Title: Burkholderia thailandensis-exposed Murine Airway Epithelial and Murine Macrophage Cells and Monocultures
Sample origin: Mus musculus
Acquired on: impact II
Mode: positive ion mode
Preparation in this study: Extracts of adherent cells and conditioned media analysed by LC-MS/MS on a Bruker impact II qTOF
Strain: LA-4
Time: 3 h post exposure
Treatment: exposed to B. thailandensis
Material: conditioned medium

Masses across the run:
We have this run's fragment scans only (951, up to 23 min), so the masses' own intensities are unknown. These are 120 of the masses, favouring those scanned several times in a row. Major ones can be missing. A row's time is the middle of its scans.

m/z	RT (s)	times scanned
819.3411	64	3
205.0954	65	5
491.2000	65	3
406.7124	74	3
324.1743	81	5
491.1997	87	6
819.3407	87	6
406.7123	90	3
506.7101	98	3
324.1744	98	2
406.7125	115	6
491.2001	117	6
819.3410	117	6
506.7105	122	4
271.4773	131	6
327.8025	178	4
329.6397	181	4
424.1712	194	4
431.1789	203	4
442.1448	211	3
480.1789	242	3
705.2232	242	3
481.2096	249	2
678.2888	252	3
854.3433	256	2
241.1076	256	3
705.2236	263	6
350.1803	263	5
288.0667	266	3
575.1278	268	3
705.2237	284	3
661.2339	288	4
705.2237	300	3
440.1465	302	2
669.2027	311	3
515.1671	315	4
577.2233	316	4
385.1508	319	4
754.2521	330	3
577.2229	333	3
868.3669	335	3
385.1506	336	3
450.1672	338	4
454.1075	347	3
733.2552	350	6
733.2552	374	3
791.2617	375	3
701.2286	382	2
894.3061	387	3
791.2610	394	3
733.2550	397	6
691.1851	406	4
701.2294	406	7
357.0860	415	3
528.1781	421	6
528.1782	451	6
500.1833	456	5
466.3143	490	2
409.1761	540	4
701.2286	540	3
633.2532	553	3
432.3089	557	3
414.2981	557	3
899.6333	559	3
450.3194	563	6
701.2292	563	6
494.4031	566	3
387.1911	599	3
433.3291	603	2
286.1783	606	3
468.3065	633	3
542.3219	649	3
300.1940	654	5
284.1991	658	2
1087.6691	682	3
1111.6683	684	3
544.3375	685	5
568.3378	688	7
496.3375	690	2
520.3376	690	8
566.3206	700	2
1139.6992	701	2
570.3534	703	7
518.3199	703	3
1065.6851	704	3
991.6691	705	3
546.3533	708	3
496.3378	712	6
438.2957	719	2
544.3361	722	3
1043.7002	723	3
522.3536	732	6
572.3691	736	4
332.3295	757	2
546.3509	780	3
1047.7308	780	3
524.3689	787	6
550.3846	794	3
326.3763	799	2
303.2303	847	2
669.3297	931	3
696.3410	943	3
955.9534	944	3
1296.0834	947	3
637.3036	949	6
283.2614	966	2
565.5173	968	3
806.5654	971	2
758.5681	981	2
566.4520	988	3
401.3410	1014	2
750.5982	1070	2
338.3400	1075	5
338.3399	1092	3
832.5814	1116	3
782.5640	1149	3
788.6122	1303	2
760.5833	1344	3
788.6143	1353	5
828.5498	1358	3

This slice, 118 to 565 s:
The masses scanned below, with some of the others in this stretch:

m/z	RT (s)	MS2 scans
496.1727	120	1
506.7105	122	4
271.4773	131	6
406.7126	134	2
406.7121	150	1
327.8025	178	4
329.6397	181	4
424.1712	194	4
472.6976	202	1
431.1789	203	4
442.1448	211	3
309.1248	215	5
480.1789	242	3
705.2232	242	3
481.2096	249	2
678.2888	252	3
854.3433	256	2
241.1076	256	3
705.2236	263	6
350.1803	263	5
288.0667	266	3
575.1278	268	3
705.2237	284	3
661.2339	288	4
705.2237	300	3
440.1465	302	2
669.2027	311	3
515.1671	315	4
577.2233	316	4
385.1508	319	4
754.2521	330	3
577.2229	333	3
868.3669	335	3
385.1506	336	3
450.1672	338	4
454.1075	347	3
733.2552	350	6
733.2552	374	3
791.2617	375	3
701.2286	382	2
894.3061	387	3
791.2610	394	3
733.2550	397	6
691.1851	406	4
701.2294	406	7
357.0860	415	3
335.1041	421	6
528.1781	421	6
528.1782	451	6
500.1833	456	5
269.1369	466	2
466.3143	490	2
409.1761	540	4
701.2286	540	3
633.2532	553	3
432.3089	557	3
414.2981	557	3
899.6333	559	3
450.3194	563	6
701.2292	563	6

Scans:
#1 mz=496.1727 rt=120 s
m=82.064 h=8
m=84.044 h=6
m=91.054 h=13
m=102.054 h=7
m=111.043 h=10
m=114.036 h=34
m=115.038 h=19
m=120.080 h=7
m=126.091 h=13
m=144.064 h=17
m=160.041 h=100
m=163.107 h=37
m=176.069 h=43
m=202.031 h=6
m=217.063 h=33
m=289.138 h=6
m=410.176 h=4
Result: Tentatively COC(=O)CCC(=O)OCOC(=O)C1N2C(=O)C(NC(=O)Cc3ccccc3)C2SC1(C)C or a related isomer (C22H26N2O8S, [M+NH4]+). (p = 0.57).
Annotated peaks: 289.138 C12H21N2O6+; 202.031 C11H8NOS+; 176.069 C10H10NO2+; 163.107 C6H15N2O3+; 160.041 C6H10NO2S+; 144.064 C6H10NO3+; 126.091 C7H12NO+; 120.080 C8H10N+; 115.038 C5H7O3+; 114.036 C5H8NS+; 111.043 C6H7O2+; 102.054 C4H8NO2+; 91.054 C7H7+; 84.044 C4H6NO+; 82.064 C5H8N+

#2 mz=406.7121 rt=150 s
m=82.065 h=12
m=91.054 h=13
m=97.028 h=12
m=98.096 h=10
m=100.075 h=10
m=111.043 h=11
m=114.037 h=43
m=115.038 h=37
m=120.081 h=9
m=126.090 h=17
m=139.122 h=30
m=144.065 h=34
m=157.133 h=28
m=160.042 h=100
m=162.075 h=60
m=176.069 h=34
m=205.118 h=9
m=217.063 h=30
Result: Low-mass fragments fit 162.075 C6H12NO4+, 157.133 C8H17N2O+, 144.065 C6H10NO3+, 139.122 C8H15N2+, 126.090 C7H12NO+, 120.081 C8H10N+, 115.038 C5H7O3+, 111.043 C6H7O2+, 100.075 C5H10NO+, 98.096 C6H12N+, 97.028 C5H5O2+, 91.054 C7H7+, 82.065 C5H8N+.

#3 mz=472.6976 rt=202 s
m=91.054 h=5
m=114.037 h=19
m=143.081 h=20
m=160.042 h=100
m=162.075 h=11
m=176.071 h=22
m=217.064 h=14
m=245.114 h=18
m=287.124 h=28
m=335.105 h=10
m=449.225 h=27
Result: Low-mass fragments fit 162.075 C6H12NO4+, 143.081 C6H11N2O2+.

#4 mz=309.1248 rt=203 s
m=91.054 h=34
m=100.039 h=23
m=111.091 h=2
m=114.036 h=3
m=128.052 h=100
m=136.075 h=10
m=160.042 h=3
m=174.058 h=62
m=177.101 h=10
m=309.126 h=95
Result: [M+H]+ of C15H20N2O3S, probably benzylpenilloic acid, CC1(C)SC(CNC(=O)Cc2ccccc2)NC1C(=O)O. (p = 0.78). Likely class: Carboxylic acids and derivatives.
Annotated peaks: 309.126 C15H21N2O3S+ precursor; 177.101 C10H13N2O+ loss of C5H8O2S; 174.058 C7H12NO2S+ loss of C8H9NO; 136.075 C8H10NO+ loss of C7H11NO2S; 128.052 C6H10NS+ loss of C9H11NO3; 100.039 C4H6NO2+; 91.054 C7H7+ benzyl/tropylium
Candidates for C15H20N2O3S [M+H]+, with the chance of each: benzylpenilloic acid, CC1(C)SC(CNC(=O)Cc2ccccc2)NC1C(=O)O 0.78; none of these 0.22

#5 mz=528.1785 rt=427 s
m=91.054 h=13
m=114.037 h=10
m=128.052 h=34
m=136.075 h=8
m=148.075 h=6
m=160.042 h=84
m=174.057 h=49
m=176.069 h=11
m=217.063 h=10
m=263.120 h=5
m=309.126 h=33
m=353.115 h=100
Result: Ion C26H30N3O7S+, likely [M+H]+ of C26H29N3O7S; structure open. (p = 0.95). Likely class: Peptidomimetics.
Annotated peaks: 263.120 C14H19N2OS+; 176.069 C10H10NO2+; 174.057 C7H12NO2S+; 160.042 C6H10NO2S+; 148.075 C9H10NO+; 136.075 C8H10NO+; 128.052 C6H10NS+; 114.037 C5H8NS+; 91.054 C7H7+
Candidates for C26H29N3O7S [M+H]+, with the chance of each: CC1(C)SC(C(NC(=O)Cc2ccccc2)C(=O)O)N(C(=O)CNC(=O)Cc2ccccc2)C1C(=O)O 0.19; none of these 0.81

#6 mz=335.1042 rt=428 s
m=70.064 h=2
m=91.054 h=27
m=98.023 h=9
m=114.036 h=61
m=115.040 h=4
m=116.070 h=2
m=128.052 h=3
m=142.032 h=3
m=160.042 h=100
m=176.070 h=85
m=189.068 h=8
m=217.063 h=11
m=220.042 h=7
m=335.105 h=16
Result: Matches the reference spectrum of Penicillin G. Formula C16H18N2O4S, ion [M+H]+, structure CC1(C)SC2C(NC(=O)Cc3ccccc3)C(=O)N2C1C(=O)O. Class: Carboxylic acids and derivatives.
Annotated peaks: 335.105 C16H19N2O4S+ precursor; 176.070 C10H10NO2+ loss of C6H9NO2S; 160.042 C6H10NO2S+ loss of C10H9NO2; 142.032 C6H8NOS+ loss of C10H11NO3; 128.052 C6H10NS+; 114.036 C5H8NS+; 98.023 C4H4NO2+; 91.054 C7H7+ benzyl/tropylium; 70.064 C4H8N+

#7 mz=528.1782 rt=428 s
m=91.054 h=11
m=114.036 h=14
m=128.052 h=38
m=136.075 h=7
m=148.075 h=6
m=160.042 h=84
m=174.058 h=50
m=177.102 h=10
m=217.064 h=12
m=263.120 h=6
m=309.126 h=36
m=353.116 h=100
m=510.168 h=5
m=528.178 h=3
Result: Ion C26H30N3O7S+, likely [M+H]+ of C26H29N3O7S; structure open. (p = 0.95). Likely class: Peptidomimetics.
Annotated peaks: 528.178 C26H30N3O7S+ precursor; 510.168 C26H28N3O6S+ loss of H2O; 353.116 C24H17O3+; 309.126 C23H17O+; 263.120 C14H19N2OS+; 217.064 C16H9O+; 174.058 C7H12NO2S+; 160.042 C6H10NO2S+; 148.075 C9H10NO+; 136.075 C8H10NO+; 128.052 C6H10NS+; 114.036 C5H8NS+; 91.054 C7H7+
Candidates for C26H29N3O7S [M+H]+, with the chance of each: CC1(C)SC(C(NC(=O)Cc2ccccc2)C(=O)O)N(C(=O)CNC(=O)Cc2ccccc2)C1C(=O)O 0.19; none of these 0.81

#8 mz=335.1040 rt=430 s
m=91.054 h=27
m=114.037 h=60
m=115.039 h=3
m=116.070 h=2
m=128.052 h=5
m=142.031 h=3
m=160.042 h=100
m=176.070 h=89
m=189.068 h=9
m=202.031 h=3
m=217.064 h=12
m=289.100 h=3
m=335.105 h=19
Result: Putatively Penicillin G (C16H18N2O4S, [M+H]+): CC1(C)SC2C(NC(=O)Cc3ccccc3)C(=O)N2C1C(=O)O. Class: Organic acids and derivatives > Carboxylic acids and derivatives.
Annotated peaks: 335.105 C16H19N2O4S+ precursor; 289.100 C15H17N2O2S+ loss of CH2O2; 202.031 C11H8NOS+ loss of C5H11NO3; 176.070 C10H10NO2+ loss of C6H9NO2S; 160.042 C6H10NO2S+ loss of C10H9NO2; 142.031 C6H8NOS+ loss of C10H11NO3; 128.052 C6H10NS+; 116.070 C5H10NO2+; 114.037 C5H8NS+; 91.054 C7H7+ benzyl/tropylium

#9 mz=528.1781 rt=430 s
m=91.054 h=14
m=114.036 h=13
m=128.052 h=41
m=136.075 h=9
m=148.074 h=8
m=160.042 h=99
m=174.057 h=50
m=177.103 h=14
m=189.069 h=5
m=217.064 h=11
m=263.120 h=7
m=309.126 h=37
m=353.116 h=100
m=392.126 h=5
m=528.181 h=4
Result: Ion C26H30N3O7S+, likely [M+H]+ of C26H29N3O7S; structure open. (p = 0.95). Likely class: Peptidomimetics.
Annotated peaks: 528.181 C26H30N3O7S+ precursor; 392.126 C18H22N3O5S+ loss of C8H8O2; 353.116 C24H17O3+; 263.120 C14H19N2OS+; 217.064 C16H9O+; 189.069 C15H9+; 174.057 C7H12NO2S+; 160.042 C6H10NO2S+; 148.074 C9H10NO+; 136.075 C8H10NO+; 128.052 C6H10NS+; 114.036 C5H8NS+; 91.054 C7H7+
Candidates for C26H29N3O7S [M+H]+, with the chance of each: CC1(C)SC(C(NC(=O)Cc2ccccc2)C(=O)O)N(C(=O)CNC(=O)Cc2ccccc2)C1C(=O)O 0.19; none of these 0.81

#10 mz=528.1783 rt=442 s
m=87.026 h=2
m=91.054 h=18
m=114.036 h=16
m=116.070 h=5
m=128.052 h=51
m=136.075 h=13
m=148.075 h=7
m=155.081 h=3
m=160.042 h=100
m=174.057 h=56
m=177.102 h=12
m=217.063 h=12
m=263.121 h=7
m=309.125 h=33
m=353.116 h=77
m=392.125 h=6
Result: Ion C26H30N3O7S+, likely [M+H]+ of C26H29N3O7S; structure open. (p = 0.95). Likely class: Peptidomimetics.
Annotated peaks: 392.125 C18H22N3O5S+ loss of C8H8O2; 263.121 C10H19N2O6+; 177.102 C10H13N2O+; 174.057 C7H12NO2S+; 160.042 C6H10NO2S+; 148.075 C9H10NO+; 136.075 C8H10NO+; 128.052 C6H10NS+; 116.070 C5H10NO2+; 114.036 C5H8NS+; 91.054 C7H7+
Candidates for C26H29N3O7S [M+H]+, with the chance of each: CC1(C)SC(C(NC(=O)Cc2ccccc2)C(=O)O)N(C(=O)CNC(=O)Cc2ccccc2)C1C(=O)O 0.19; none of these 0.81

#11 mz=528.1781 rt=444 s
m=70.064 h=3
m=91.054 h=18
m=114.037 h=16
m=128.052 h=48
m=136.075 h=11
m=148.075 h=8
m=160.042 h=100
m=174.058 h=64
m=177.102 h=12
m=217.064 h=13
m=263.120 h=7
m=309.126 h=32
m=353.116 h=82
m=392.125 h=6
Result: Ion C26H30N3O7S+, likely [M+H]+ of C26H29N3O7S; structure open. (p = 0.95). Likely class: Peptidomimetics.
Annotated peaks: 392.125 C18H22N3O5S+ loss of C8H8O2; 309.126 C23H17O+; 263.120 C14H19N2OS+; 177.102 C10H13N2O+; 174.058 C7H12NO2S+; 160.042 C6H10NO2S+; 148.075 C9H10NO+; 136.075 C8H10NO+; 128.052 C6H10NS+; 114.037 C5H8NS+; 91.054 C7H7+
Candidates for C26H29N3O7S [M+H]+, with the chance of each: CC1(C)SC(C(NC(=O)Cc2ccccc2)C(=O)O)N(C(=O)CNC(=O)Cc2ccccc2)C1C(=O)O 0.19; none of these 0.81

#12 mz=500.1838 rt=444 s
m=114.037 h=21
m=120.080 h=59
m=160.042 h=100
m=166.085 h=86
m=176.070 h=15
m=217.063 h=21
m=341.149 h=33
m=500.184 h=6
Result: Ion C25H30N3O6S+, likely [M+H]+ of C25H29N3O6S; structure open. (p = 0.98). Likely class: Carboxylic acids and derivatives.
Annotated peaks: 500.184 C25H30N3O6S+ precursor; 341.149 C22H19N3O+•; 176.070 C10H10NO2+; 166.085 C9H12NO2+; 160.042 C6H10NO2S+; 120.080 C8H10N+; 114.037 C5H8NS+
Candidates for C25H29N3O6S [M+H]+, with the chance of each: CC1(C)SC(C(NC(=O)Cc2ccccc2)C(=O)NC(Cc2ccccc2)C(=O)O)NC1C(=O)O (in silico) 0.23; none of these 0.77

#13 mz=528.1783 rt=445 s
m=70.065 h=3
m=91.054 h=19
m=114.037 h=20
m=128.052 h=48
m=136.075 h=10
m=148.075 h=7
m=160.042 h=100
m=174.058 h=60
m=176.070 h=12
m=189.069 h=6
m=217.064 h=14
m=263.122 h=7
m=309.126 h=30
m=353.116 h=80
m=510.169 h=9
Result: Ion C26H30N3O7S+, likely [M+H]+ of C26H29N3O7S; structure open. (p = 0.95). Likely class: Peptidomimetics.
Annotated peaks: 353.116 C24H17O3+; 263.122 C10H19N2O6+; 217.064 C16H9O+; 176.070 C10H10NO2+; 174.058 C7H12NO2S+; 160.042 C6H10NO2S+; 148.075 C9H10NO+; 136.075 C8H10NO+; 128.052 C6H10NS+; 114.037 C5H8NS+; 91.054 C7H7+
Candidates for C26H29N3O7S [M+H]+, with the chance of each: CC1(C)SC(C(NC(=O)Cc2ccccc2)C(=O)O)N(C(=O)CNC(=O)Cc2ccccc2)C1C(=O)O 0.19; none of these 0.81

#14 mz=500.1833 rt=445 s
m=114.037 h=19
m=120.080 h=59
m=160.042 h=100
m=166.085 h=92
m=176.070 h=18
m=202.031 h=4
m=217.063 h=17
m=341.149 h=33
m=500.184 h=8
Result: Ion C25H30N3O6S+, likely [M+H]+ of C25H29N3O6S; structure open. (p = 0.98). Likely class: Carboxylic acids and derivatives.
Annotated peaks: 500.184 C25H30N3O6S+ precursor; 341.149 C22H19N3O+•; 176.070 C10H10NO2+; 166.085 C9H12NO2+; 160.042 C6H10NO2S+; 120.080 C8H10N+; 114.037 C5H8NS+
Candidates for C25H29N3O6S [M+H]+, with the chance of each: CC1(C)SC(C(NC(=O)Cc2ccccc2)C(=O)NC(Cc2ccccc2)C(=O)O)NC1C(=O)O (in silico) 0.23; none of these 0.77

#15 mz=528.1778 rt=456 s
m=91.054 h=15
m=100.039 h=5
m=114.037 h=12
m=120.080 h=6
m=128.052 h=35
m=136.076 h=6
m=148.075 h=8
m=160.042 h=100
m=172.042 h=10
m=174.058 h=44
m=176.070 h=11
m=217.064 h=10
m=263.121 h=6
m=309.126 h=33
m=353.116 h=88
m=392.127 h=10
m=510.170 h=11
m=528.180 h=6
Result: Ion C26H30N3O7S+, likely [M+H]+ of C26H29N3O7S; structure open. (p = 0.94). Likely class: Peptidomimetics.
Annotated peaks: 528.180 C26H30N3O7S+ precursor; 392.127 C20H24O6S+•; 353.116 C24H17O3+; 309.126 C23H17O+; 263.121 C14H19N2OS+; 176.070 C10H10NO2+; 174.058 C7H12NO2S+; 172.042 C7H10NO2S+; 160.042 C6H10NO2S+; 148.075 C9H10NO+; 136.076 C8H10NO+; 128.052 C6H10NS+; 120.080 C8H10N+; 114.037 C5H8NS+; 100.039 C4H6NO2+; 91.054 C7H7+
Candidates for C26H29N3O7S [M+H]+, with the chance of each: CC1(C)SC(C(NC(=O)Cc2ccccc2)C(=O)O)N(C(=O)CNC(=O)Cc2ccccc2)C1C(=O)O 0.19; none of these 0.81

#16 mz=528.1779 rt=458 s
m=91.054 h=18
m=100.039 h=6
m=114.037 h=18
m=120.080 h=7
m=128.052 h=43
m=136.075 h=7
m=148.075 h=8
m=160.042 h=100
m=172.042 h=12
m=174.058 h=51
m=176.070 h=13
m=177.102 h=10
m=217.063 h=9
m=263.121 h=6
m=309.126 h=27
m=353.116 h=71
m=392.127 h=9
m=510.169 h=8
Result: Ion C26H30N3O7S+, likely [M+H]+ of C26H29N3O7S; structure open. (p = 0.94). Likely class: Peptidomimetics.
Annotated peaks: 263.121 C10H19N2O6+; 177.102 C10H13N2O+; 176.070 C10H10NO2+; 174.058 C7H12NO2S+; 172.042 C7H10NO2S+; 160.042 C6H10NO2S+; 148.075 C9H10NO+; 136.075 C8H10NO+; 128.052 C6H10NS+; 120.080 C8H10N+; 114.037 C5H8NS+; 100.039 C4H6NO2+; 91.054 C7H7+
Candidates for C26H29N3O7S [M+H]+, with the chance of each: CC1(C)SC(C(NC(=O)Cc2ccccc2)C(=O)O)N(C(=O)CNC(=O)Cc2ccccc2)C1C(=O)O 0.19; none of these 0.81

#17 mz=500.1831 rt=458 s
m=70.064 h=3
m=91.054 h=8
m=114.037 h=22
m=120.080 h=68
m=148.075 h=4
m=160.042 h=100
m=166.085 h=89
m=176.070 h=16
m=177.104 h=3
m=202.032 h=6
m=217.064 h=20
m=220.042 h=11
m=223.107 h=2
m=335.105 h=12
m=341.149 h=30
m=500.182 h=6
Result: Ion C25H30N3O6S+, likely [M+H]+ of C25H29N3O6S; structure open. (p = 0.98). Likely class: Carboxylic acids and derivatives.
Annotated peaks: 500.182 C25H30N3O6S+ precursor; 341.149 C22H19N3O+•; 220.042 C11H10NO2S+; 202.032 C11H8NOS+; 176.070 C10H10NO2+; 166.085 C9H12NO2+; 160.042 C6H10NO2S+; 148.075 C9H10NO+; 120.080 C8H10N+; 114.037 C5H8NS+; 91.054 C7H7+
Candidates for C25H29N3O6S [M+H]+, with the chance of each: CC1(C)SC(C(NC(=O)Cc2ccccc2)C(=O)NC(Cc2ccccc2)C(=O)O)NC1C(=O)O (in silico) 0.23; none of these 0.77

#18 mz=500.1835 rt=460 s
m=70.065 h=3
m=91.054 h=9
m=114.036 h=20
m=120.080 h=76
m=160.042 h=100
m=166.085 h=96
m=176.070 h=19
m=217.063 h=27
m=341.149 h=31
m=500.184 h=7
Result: Ion C25H30N3O6S+, likely [M+H]+ of C25H29N3O6S; structure open. (p = 0.98). Likely class: Carboxylic acids and derivatives.
Annotated peaks: 500.184 C25H30N3O6S+ precursor; 341.149 C19H21N2O4+ loss of C6H9NO2S; 176.070 C10H10NO2+; 166.085 C9H12NO2+; 160.042 C6H10NO2S+; 120.080 C8H10N+; 114.036 C5H8NS+; 91.054 C7H7+
Candidates for C25H29N3O6S [M+H]+, with the chance of each: CC1(C)SC(C(NC(=O)Cc2ccccc2)C(=O)NC(Cc2ccccc2)C(=O)O)NC1C(=O)O (in silico) 0.23; none of these 0.77

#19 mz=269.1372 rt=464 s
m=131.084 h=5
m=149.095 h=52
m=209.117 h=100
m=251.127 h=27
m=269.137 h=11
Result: Ion C14H21O5+, likely [M+H]+ of C14H20O5; structure open. (p = 0.93).
Annotated peaks: 269.137 C14H21O5+ precursor; 251.127 C14H19O4+ loss of H2O; 209.117 C12H17O3+ loss of C2H4O2; 149.095 C10H13O+ loss of C4H8O4; 131.084 C10H11+ loss of C4H10O5
Candidates for C14H20O5 [M+H]+, with the chance of each: CCCCCc1oc(CCC(=O)O)c(C(=O)O)c1C 0.11; (3-acetyloxy-5-hydroxy-1-adamantyl) acetate, CC(=O)OC12CC3CC(O)(C1)CC(OC(C)=O)(C3)C2 0.05; none of these 0.84

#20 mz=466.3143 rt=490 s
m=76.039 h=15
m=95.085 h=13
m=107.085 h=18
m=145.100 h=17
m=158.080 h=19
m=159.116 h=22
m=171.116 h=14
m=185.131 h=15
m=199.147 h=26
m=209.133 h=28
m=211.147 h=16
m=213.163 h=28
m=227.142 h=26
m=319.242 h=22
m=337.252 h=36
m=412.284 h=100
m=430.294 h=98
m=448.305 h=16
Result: C26H43NO6, seen as [M+H]+. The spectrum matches glycocholic acid, CC(CCC(=O)NCC(=O)O)C1CCC2C3C(O)CC4CC(O)CCC4(C)C3CC(O)C12C (MSI level 2). (Steroids and steroid derivatives).
Annotated peaks: 430.294 C26H40NO4+ loss of 2 H2O; 412.284 C26H38NO3+ loss of 3 H2O; 337.252 C24H33O+; 227.142 C16H19O+; 213.163 C16H21+; 211.147 C16H19+; 199.147 C15H19+; 185.131 C14H17+; 171.116 C13H15+; 159.116 C12H15+; 158.080 C7H12NO3+; 145.100 C11H13+; 107.085 C8H11+; 95.085 C7H11+; 76.039 C2H6NO2+

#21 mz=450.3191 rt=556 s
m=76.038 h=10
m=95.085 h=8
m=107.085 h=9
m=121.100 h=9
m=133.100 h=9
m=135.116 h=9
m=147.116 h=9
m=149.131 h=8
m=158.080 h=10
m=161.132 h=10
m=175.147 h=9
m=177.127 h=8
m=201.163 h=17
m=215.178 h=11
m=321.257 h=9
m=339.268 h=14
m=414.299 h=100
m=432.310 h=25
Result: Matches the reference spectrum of Glycoursodeoxycholic acid. Formula C26H43NO5, ion [M+H]+, structure CC(CCC(=O)NCC(=O)O)C1CCC2C3C(O)CC4CC(O)CCC4(C)C3CCC12C. The spectrum does not separate it from glycodeoxycholic acid (CC(CCC(=O)NCC(=O)O)C1CCC2C3CCC4CC(O)CCC4(C)C3CC(O)C12C). (Lipids and lipid-like molecules > Steroids and steroid derivatives).
Annotated peaks: 432.310 C26H42NO4+ loss of H2O; 414.299 C26H40NO3+ loss of 2 H2O; 321.257 C24H33+; 215.178 C16H23+; 201.163 C15H21+; 177.127 C12H17O+; 175.147 C13H19+; 161.132 C12H17+; 158.080 C7H12NO3+; 149.131 C11H17+; 147.116 C11H15+; 135.116 C10H15+; 133.100 C10H13+; 121.100 C9H13+; 107.085 C8H11+; 95.085 C7H11+; 76.038 C2H6NO2+

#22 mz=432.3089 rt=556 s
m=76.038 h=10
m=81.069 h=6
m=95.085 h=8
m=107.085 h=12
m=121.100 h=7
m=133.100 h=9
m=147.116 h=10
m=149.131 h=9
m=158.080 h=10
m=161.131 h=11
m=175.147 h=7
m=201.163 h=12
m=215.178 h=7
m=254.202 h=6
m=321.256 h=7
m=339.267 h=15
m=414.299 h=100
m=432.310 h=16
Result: Composition C26H42NO4+; not identified further. (p = 1.00). Likely class: Steroids and steroid derivatives. May be an in-source fragment.
Annotated peaks: 432.310 C26H42NO4+ precursor; 414.299 C26H40NO3+ loss of H2O; 339.267 C24H35O+ loss of C2H7NO3; 321.256 C24H33+; 215.178 C16H23+; 201.163 C15H21+; 175.147 C13H19+; 161.131 C12H17+; 158.080 C7H12NO3+; 149.131 C11H17+; 147.116 C11H15+; 133.100 C10H13+; 121.100 C9H13+; 107.085 C8H11+; 95.085 C7H11+; 81.069 C6H9+; 76.038 C2H6NO2+

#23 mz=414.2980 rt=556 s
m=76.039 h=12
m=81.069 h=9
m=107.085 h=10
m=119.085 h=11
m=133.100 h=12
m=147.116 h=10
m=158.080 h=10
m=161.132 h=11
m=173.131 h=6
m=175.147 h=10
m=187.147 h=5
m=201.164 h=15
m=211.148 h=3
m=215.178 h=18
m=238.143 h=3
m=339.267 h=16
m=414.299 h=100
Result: Composition C26H40NO3+; not identified further. (p = 1.00). Likely class: Steroids and steroid derivatives. May be an in-source fragment.
Annotated peaks: 414.299 C26H40NO3+ precursor; 339.267 C24H35O+ loss of C2H5NO2; 215.178 C16H23+ loss of C10H17NO3; 187.147 C14H19+; 175.147 C13H19+; 173.131 C13H17+; 161.132 C12H17+; 158.080 C7H12NO3+; 147.116 C11H15+; 133.100 C10H13+; 119.085 C9H11+; 107.085 C8H11+; 81.069 C6H9+; 76.039 C2H6NO2+

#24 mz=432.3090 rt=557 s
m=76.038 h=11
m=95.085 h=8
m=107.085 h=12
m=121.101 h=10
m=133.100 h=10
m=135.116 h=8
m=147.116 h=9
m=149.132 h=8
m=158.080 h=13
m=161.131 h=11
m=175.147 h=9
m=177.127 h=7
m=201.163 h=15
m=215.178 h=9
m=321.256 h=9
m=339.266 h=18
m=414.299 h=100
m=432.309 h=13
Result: Composition C26H42NO4+; not identified further. (p = 1.00). Likely class: Steroids and steroid derivatives. May be an in-source fragment.
Annotated peaks: 432.309 C26H42NO4+ precursor; 414.299 C26H40NO3+ loss of H2O; 339.266 C24H35O+ loss of C2H7NO3; 321.256 C24H33+; 215.178 C16H23+; 201.163 C15H21+; 177.127 C12H17O+; 175.147 C13H19+; 161.131 C12H17+; 158.080 C7H12NO3+; 149.132 C11H17+; 147.116 C11H15+; 135.116 C10H15+; 133.100 C10H13+; 121.101 C9H13+; 107.085 C8H11+; 95.085 C7H11+; 76.038 C2H6NO2+

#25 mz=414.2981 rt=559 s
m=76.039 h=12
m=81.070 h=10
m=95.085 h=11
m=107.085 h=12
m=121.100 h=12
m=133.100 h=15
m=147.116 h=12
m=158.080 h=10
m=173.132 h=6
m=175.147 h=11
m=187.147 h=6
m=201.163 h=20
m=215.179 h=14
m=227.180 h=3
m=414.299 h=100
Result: Composition C26H40NO3+; not identified further. (p = 1.00). Likely class: Steroids and steroid derivatives. May be an in-source fragment.
Annotated peaks: 414.299 C26H40NO3+ precursor; 201.163 C15H21+; 187.147 C14H19+; 175.147 C13H19+; 173.132 C13H17+; 158.080 C7H12NO3+; 147.116 C11H15+; 133.100 C10H13+; 121.100 C9H13+; 107.085 C8H11+; 95.085 C7H11+; 81.070 C6H9+; 76.039 C2H6NO2+

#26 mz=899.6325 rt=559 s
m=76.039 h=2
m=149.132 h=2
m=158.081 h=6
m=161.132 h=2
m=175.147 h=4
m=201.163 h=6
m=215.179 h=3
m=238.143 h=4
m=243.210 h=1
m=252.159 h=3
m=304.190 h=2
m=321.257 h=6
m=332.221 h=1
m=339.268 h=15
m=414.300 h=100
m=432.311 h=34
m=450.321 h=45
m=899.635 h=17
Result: Appears at about the same time as scan 21, and the two masses fit one molecule, C26H43NO5, as [M+H]+ there and [2M+H]+ here. So this ion is probably C52H87N2O10+.
Annotated peaks: 899.635 C52H87N2O10+ precursor; 450.321 C29H42N2O2+•; 432.311 C29H40N2O+•; 414.300 C29H38N2+•; 201.163 C15H21+; 158.081 C7H12NO3+

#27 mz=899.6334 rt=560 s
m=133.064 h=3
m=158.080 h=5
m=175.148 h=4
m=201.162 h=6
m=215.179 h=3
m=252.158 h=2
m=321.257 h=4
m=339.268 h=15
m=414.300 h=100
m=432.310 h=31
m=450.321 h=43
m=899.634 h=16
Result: Elutes with scan 21, and the two masses fit one molecule, C26H43NO5, as [M+H]+ there and [2M+H]+ here. The ion is then C52H87N2O10+.
Annotated peaks: 899.634 C52H87N2O10+ precursor; 450.321 C29H42N2O2+•; 432.310 C29H40N2O+•; 414.300 C29H38N2+•; 201.162 C15H21+; 175.148 C13H19+; 158.080 C7H12NO3+

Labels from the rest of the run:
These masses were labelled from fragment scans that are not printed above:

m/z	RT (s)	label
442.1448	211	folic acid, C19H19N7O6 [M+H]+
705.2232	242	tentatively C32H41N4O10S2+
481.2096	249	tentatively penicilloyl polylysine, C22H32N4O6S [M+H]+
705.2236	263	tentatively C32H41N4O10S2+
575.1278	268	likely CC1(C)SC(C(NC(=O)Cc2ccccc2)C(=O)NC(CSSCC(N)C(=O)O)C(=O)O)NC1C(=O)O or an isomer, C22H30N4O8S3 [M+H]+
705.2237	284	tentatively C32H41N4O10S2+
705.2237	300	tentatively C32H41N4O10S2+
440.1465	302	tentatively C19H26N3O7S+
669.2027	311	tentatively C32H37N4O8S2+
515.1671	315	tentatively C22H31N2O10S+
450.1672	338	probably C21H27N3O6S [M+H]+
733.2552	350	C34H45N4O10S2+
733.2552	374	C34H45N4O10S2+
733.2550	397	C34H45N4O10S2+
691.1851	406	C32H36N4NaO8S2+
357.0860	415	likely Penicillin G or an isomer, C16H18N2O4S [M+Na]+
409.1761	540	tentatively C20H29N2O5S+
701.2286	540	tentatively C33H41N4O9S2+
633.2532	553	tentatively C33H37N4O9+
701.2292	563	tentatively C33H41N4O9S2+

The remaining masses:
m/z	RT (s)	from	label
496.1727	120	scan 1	tentatively COC(=O)CCC(=O)OCOC(=O)C1N2C(=O)C(NC(=O)Cc3ccccc3)C2SC1(C)C or an isomer, C22H26N2O8S [M+NH4]+
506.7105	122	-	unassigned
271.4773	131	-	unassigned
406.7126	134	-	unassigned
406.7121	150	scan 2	unassigned
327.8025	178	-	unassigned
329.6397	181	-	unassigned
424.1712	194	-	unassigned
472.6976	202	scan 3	unassigned
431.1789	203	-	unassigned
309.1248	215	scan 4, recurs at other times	likely benzylpenilloic acid, C15H20N2O3S [M+H]+ (perhaps background, or a peak's tail)
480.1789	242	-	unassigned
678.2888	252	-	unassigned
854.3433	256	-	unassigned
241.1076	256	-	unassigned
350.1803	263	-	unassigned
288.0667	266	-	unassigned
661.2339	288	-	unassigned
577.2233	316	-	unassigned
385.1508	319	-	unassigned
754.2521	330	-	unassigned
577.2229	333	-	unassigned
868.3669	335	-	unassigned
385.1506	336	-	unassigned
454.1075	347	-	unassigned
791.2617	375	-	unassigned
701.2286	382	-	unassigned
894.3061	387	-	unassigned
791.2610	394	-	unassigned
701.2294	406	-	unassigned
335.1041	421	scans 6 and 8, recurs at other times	putatively Penicillin G, C16H18N2O4S [M+H]+ (perhaps background, or a peak's tail)
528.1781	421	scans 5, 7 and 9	probably C26H29N3O7S [M+H]+
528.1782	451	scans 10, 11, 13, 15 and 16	probably C26H29N3O7S [M+H]+
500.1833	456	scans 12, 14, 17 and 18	probably C25H29N3O6S [M+H]+
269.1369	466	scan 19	probably C14H20O5 [M+H]+
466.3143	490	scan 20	putatively glycocholic acid, C26H43NO6 [M+H]+
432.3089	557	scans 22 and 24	C26H42NO4+
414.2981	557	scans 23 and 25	C26H40NO3+
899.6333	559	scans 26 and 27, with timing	probably [2M+H]+ of the molecule that gives 450.3194 (putatively Glycoursodeoxycholic acid or an isomer)
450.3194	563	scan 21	putatively Glycoursodeoxycholic acid or an isomer, C26H43NO5 [M+H]+

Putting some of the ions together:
- At 563 s, 2 masses probably come from one molecule, putatively Glycoursodeoxycholic acid or an isomer (C26H43NO5): 450.3194 [M+H]+ and 899.6333 [2M+H]+.